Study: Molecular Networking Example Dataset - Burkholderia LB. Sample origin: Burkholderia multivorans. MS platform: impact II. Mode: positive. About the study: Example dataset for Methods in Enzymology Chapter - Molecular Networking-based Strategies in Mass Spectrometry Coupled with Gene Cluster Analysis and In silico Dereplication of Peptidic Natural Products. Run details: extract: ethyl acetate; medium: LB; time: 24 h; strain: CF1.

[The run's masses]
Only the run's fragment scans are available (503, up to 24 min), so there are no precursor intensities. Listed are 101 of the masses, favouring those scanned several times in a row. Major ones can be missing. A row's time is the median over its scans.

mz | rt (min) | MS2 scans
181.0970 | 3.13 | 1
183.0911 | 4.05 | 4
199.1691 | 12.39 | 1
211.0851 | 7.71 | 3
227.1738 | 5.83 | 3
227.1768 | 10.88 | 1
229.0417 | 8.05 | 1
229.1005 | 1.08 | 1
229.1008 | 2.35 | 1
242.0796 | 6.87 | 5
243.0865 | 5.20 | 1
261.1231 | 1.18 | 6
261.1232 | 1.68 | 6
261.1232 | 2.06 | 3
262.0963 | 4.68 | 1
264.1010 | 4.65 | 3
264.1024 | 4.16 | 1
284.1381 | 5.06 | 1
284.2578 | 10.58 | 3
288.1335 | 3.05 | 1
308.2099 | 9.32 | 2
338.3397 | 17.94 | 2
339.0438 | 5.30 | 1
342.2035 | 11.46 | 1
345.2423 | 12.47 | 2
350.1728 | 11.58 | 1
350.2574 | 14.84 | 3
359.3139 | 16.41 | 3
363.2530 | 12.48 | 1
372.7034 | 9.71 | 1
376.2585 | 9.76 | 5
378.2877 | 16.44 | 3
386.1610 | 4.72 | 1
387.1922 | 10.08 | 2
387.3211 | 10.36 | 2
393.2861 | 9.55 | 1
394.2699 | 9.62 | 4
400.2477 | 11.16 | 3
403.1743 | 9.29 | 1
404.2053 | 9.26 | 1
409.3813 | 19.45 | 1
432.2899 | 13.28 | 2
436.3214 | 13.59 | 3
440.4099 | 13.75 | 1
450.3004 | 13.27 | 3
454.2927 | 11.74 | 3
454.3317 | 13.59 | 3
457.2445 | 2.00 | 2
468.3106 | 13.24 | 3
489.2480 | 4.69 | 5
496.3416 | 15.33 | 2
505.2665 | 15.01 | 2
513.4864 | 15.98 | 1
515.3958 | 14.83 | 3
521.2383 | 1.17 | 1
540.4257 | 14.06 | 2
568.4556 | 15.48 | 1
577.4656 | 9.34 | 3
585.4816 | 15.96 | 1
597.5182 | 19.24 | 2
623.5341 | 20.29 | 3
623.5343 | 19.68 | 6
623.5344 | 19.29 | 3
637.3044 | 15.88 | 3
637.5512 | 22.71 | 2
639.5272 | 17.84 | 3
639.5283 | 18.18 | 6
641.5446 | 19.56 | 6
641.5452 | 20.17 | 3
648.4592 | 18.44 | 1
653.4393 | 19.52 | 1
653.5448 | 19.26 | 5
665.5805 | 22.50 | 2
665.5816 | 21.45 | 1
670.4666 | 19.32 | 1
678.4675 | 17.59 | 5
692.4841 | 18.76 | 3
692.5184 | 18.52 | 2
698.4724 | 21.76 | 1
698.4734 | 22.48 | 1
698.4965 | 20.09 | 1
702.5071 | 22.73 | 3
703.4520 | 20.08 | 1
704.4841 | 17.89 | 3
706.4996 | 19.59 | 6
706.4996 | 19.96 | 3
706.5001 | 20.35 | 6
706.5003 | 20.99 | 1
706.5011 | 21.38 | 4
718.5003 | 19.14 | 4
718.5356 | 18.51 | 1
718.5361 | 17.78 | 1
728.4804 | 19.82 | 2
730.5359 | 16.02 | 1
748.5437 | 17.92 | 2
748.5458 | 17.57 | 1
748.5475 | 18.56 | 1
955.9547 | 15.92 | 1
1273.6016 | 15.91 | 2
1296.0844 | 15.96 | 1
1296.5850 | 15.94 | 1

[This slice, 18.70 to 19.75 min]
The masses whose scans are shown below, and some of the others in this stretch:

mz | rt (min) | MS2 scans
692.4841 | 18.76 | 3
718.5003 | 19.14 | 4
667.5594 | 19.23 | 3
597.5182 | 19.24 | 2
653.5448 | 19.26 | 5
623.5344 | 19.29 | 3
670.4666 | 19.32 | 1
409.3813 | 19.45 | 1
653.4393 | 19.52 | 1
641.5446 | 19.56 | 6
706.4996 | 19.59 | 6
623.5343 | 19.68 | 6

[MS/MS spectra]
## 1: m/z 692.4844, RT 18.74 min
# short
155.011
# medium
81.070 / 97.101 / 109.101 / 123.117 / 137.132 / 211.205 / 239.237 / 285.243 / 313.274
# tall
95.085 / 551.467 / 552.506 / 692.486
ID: Tentative composition C36H71NO9P+. Likely class: Glycerophospholipids.
Assigned peaks:
- 81.070 C6H9+
- 95.085 C7H11+
- 97.101 C7H13+
- 109.101 C8H13+
- 123.117 C9H15+
- 137.132 C10H17+
- 211.205 C14H27O+
- 239.237 C16H31O+
- 285.243 C17H33O3+
- 313.274 C19H37O3+
- 551.467 C34H63O5+
- 692.486 C36H71NO9P+ precursor

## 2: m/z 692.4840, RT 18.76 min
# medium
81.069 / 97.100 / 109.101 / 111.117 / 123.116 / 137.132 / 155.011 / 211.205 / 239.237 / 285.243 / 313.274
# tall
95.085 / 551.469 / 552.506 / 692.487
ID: Tentative composition C36H71NO9P+. Likely class: Glycerophospholipids.
Assigned peaks:
- 81.069 C6H9+
- 95.085 C7H11+
- 97.100 C7H13+
- 109.101 C8H13+
- 111.117 C8H15+
- 123.116 C9H15+
- 137.132 C10H17+
- 155.011 C3H8O5P+
- 211.205 C14H27O+
- 239.237 C16H31O+
- 285.243 C17H33O3+
- 313.274 C19H37O3+
- 551.469 C34H63O5+
- 692.487 C36H71NO9P+ precursor

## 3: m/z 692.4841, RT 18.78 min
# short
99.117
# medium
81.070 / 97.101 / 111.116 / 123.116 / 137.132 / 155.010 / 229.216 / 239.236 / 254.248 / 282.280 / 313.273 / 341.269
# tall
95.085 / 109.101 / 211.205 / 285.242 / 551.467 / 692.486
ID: A weak lead: PS O-30:1, C36H70NO9P, [M+H]+.
Assigned peaks:
- 81.070 C6H9+
- 95.085 C7H11+
- 97.101 C7H13+
- 99.117 C7H15+
- 109.101 C8H13+
- 111.116 C8H15+
- 123.116 C9H15+
- 137.132 C10H17+
- 155.010 C3H8O5P+
- 211.205 C14H27O+
- 229.216 C14H29O2+
- 239.236 C16H31O+
- 254.248 C16H32NO+
- 282.280 C18H36NO+
- 285.242 C17H33O3+
- 313.273 C19H37O3+
- 341.269 C20H37O4+
- 551.467 C34H63O5+
- 692.486 C36H71NO9P+ precursor

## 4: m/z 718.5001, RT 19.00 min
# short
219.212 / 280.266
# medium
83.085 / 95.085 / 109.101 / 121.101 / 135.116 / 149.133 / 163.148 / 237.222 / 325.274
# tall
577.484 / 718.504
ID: Tentative composition C38H73NO9P+. Likely class: Glycerophospholipids.
Assigned peaks:
- 83.085 C6H11+
- 95.085 C7H11+
- 109.101 C8H13+
- 121.101 C9H13+
- 135.116 C10H15+
- 149.133 C11H17+
- 163.148 C12H19+
- 219.212 C16H27+
- 237.222 C16H29O+
- 280.266 C18H34NO+
- 325.274 C20H37O3+
- 577.484 C36H65O5+
- 718.504 C38H73NO9P+ precursor

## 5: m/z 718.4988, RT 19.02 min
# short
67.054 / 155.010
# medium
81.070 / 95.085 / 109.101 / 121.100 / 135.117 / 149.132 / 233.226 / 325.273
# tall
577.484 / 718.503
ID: Tentative composition C38H73NO9P+. Likely class: Glycerophospholipids.
Assigned peaks:
- 67.054 C5H7+
- 81.070 C6H9+
- 95.085 C7H11+
- 109.101 C8H13+
- 121.100 C9H13+
- 135.117 C10H15+
- 149.132 C11H17+
- 155.010 C3H8O5P+
- 233.226 C17H29+
- 325.273 C20H37O3+
- 577.484 C36H65O5+
- 718.503 C38H73NO9P+ precursor

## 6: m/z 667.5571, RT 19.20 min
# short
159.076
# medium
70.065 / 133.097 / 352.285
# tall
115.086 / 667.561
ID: Tentative composition C39H75N2O6+.
Assigned peaks:
- 70.065 C4H8N+
- 115.086 C5H11N2O+
- 133.097 C5H13N2O2+
- 159.076 C6H11N2O3+
- 352.285 C21H38NO3+
- 667.561 C39H75N2O6+ precursor

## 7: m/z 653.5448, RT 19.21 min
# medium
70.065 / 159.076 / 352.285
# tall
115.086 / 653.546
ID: Ion C38H73N2O6+, likely [M+H]+ of C38H72N2O6; structure open. Likely class: Carboxylic acids and derivatives. A better scan would help confirm this.
Ranked candidates for C38H72N2O6 [M+H]+:
- CCCCCCCCCCCC(CC(=O)NC(CCCN)C(=O)O)OC(=O)CC(O)CCCCCCCC1CC1CCCCCC (in silico) 9%
- CCCCCCCCCCCC(CC(=O)NC(CCCN)C(=O)O)OC(=O)C(O)CCCCCCCCC1CC1CCCCCC (in silico) 5%
- other 86%
Assigned peaks:
- 70.065 C4H8N+
- 115.086 C5H11N2O+
- 159.076 C6H11N2O3+
- 352.285 C21H38NO3+
- 653.546 C38H73N2O6+ precursor

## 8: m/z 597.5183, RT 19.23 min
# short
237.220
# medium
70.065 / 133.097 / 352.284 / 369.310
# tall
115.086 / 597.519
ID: Tentatively 5-amino-2-(9-undecanoyloxynonadecanoylamino)pentanoic acid, CCCCCCCCCCC(=O)OC(CCCCCCCCCC)CCCCCCCC(=O)NC(CCCN)C(=O)O or a related isomer (C35H68N2O5, [M+H]+). Likely class: Carboxylic acids and derivatives.
Assigned peaks:
- 70.065 C4H8N+
- 115.086 C5H11N2O+
- 133.097 C5H13N2O2+
- 237.220 C16H29O+
- 352.284 C21H38NO3+
- 369.310 C21H41N2O3+
- 597.519 C35H69N2O5+ precursor

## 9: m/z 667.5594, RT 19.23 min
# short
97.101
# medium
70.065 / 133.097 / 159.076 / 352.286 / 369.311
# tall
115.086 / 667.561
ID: Tentative composition C39H75N2O6+. Likely class: Carboxylic acids and derivatives.
Assigned peaks:
- 70.065 C4H8N+
- 115.086 C5H11N2O+
- 133.097 C5H13N2O2+
- 159.076 C6H11N2O3+
- 369.311 C21H41N2O3+
- 667.561 C39H75N2O6+ precursor

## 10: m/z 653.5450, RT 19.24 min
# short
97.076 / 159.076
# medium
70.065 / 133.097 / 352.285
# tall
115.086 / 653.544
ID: Ion C38H73N2O6+, likely [M+H]+ of C38H72N2O6; structure open. Likely class: Carboxylic acids and derivatives. A better scan would help confirm this.
Ranked candidates for C38H72N2O6 [M+H]+:
- CCCCCCCCCCCC(CC(=O)NC(CCCN)C(=O)O)OC(=O)CC(O)CCCCCCCC1CC1CCCCCC (in silico) 9%
- CCCCCCCCCCCC(CC(=O)NC(CCCN)C(=O)O)OC(=O)C(O)CCCCCCCCC1CC1CCCCCC (in silico) 5%
- other 86%
Assigned peaks:
- 70.065 C4H8N+
- 115.086 C5H11N2O+
- 133.097 C5H13N2O2+
- 159.076 C6H11N2O3+
- 352.285 C21H38NO3+
- 653.544 C38H73N2O6+ precursor

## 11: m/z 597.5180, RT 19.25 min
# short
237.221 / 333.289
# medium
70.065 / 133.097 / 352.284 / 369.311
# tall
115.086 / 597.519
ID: Ion C35H69N2O5+, likely [M+H]+ of C35H68N2O5; structure open. Likely class: Carboxylic acids and derivatives.
Ranked candidates for C35H68N2O5 [M+H]+:
- CCCCCCCCCCCCC(CC(=O)NC(CCCN)C(=O)O)OC(=O)CCCCCCCCCCCC(C)C (in silico) 10%
- CC(C)CCCCCCCCCCCC(=O)OC(CCCCCCCCCC(C)C)CC(=O)NC(CCCN)C(=O)O (in silico) 5%
- CCCCCCCCCCCCCCC(=O)OC(CCCCCCC)CCCCCCC(=O)NC(CCCN)C(=O)O 3%
- 5-amino-2-(9-undecanoyloxynonadecanoylamino)pentanoic acid, CCCCCCCCCCC(=O)OC(CCCCCCCCCC)CCCCCCCC(=O)NC(CCCN)C(=O)O 3%
- other 79%
Assigned peaks:
- 70.065 C4H8N+
- 115.086 C5H11N2O+
- 133.097 C5H13N2O2+
- 237.221 C16H29O+
- 352.284 C21H38NO3+
- 369.311 C21H41N2O3+
- 597.519 C35H69N2O5+ precursor

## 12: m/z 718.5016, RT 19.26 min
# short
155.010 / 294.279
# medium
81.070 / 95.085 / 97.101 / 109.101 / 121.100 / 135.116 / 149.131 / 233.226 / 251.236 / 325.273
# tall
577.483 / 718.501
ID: Tentative composition C38H73NO9P+. Likely class: Glycerophospholipids.
Assigned peaks:
- 81.070 C6H9+
- 95.085 C7H11+
- 97.101 C7H13+
- 109.101 C8H13+
- 121.100 C9H13+
- 135.116 C10H15+
- 149.131 C11H17+
- 155.010 C3H8O5P+
- 233.226 C17H29+
- 251.236 C17H31O+
- 294.279 C19H36NO+
- 325.273 C20H37O3+
- 577.483 C36H65O5+
- 718.501 C38H73NO9P+ precursor

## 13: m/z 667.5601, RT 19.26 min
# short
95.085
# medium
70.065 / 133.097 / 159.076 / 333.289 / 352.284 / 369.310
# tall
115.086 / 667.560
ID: Ion C39H75N2O6+, likely [M+H]+ of C39H74N2O6; structure open. Likely class: Carboxylic acids and derivatives.
Ranked candidates for C39H74N2O6 [M+H]+:
- CCCCCCC=CCCCCCCCC(O)CC(=O)OC(CCCCCCCCCCCCC)CC(=O)NC(CCCN)C(=O)O (in silico) 11%
- other 89%
Assigned peaks:
- 70.065 C4H8N+
- 115.086 C5H11N2O+
- 133.097 C5H13N2O2+
- 159.076 C6H11N2O3+
- 333.289 C21H37N2O+
- 352.284 C21H38NO3+
- 369.310 C21H41N2O3+
- 667.560 C39H75N2O6+ precursor

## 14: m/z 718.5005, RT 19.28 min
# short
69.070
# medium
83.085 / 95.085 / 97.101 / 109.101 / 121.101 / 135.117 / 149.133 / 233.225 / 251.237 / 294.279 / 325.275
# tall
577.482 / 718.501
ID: Tentative composition C38H73NO9P+.
Assigned peaks:
- 69.070 C5H9+
- 83.085 C6H11+
- 95.085 C7H11+
- 97.101 C7H13+
- 109.101 C8H13+
- 121.101 C9H13+
- 135.117 C10H15+
- 149.133 C11H17+
- 233.225 C17H29+
- 251.237 C17H31O+
- 294.279 C19H36NO+
- 325.275 C20H37O3+
- 577.482 C36H65O5+
- 718.501 C38H73NO9P+ precursor

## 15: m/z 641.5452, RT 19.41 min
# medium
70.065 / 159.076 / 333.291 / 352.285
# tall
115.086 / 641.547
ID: Ion C37H73N2O6+, likely [M+H]+ of C37H72N2O6; structure open. Likely class: Carboxylic acids and derivatives.
Assigned peaks:
- 70.065 C4H8N+
- 115.086 C5H11N2O+
- 159.076 C6H11N2O3+
- 333.291 C21H37N2O+
- 352.285 C21H38NO3+
- 641.547 C37H73N2O6+ precursor

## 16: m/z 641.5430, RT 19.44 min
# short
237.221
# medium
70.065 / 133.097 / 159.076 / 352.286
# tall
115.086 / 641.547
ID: Ion C37H73N2O6+, likely [M+H]+ of C37H72N2O6; structure open.
Assigned peaks:
- 70.065 C4H8N+
- 115.086 C5H11N2O+
- 133.097 C5H13N2O2+
- 159.076 C6H11N2O3+
- 352.286 C21H38NO3+
- 641.547 C37H73N2O6+ precursor

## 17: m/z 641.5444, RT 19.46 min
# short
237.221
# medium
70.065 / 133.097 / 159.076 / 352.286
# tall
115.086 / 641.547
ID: Ion C37H73N2O6+, likely [M+H]+ of C37H72N2O6; structure open.
Assigned peaks:
- 70.065 C4H8N+
- 115.086 C5H11N2O+
- 133.097 C5H13N2O2+
- 159.076 C6H11N2O3+
- 352.286 C21H38NO3+
- 641.547 C37H73N2O6+ precursor

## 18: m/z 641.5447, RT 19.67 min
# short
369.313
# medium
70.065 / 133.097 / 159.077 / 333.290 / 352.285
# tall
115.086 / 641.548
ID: Ion C37H73N2O6+, likely [M+H]+ of C37H72N2O6; structure open. Likely class: Carboxylic acids and derivatives.
Assigned peaks:
- 70.065 C4H8N+
- 115.086 C5H11N2O+
- 133.097 C5H13N2O2+
- 159.077 C6H11N2O3+
- 333.290 C21H37N2O+
- 352.285 C21H38NO3+
- 369.313 C21H41N2O3+
- 641.548 C37H73N2O6+ precursor

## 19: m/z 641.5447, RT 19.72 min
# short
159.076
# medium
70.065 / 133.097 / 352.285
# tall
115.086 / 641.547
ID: Ion C37H73N2O6+, likely [M+H]+ of C37H72N2O6; structure open. Likely class: Carboxylic acids and derivatives.
Assigned peaks:
- 70.065 C4H8N+
- 115.086 C5H11N2O+
- 133.097 C5H13N2O2+
- 159.076 C6H11N2O3+
- 352.285 C21H38NO3+
- 641.547 C37H73N2O6+ precursor

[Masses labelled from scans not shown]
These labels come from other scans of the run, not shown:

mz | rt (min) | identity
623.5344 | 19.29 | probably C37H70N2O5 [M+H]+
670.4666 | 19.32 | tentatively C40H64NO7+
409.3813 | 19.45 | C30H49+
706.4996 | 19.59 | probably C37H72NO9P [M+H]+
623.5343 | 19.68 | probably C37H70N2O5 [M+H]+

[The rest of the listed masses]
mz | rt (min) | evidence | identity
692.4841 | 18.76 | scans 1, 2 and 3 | tentatively PS O-30:1, C36H70NO9P [M+H]+
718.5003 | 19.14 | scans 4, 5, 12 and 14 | tentatively C38H73NO9P+
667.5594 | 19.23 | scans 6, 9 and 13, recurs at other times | probably C39H74N2O6 [M+H]+ (perhaps background, or a peak's tail)
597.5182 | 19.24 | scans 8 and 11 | tentatively 5-amino-2-(9-undecanoyloxynonadecanoylamino)pentanoic acid or an isomer, C35H68N2O5 [M+H]+
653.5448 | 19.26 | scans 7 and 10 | probably C38H72N2O6 [M+H]+
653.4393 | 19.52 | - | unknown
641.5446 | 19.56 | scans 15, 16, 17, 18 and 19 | probably C37H72N2O6 [M+H]+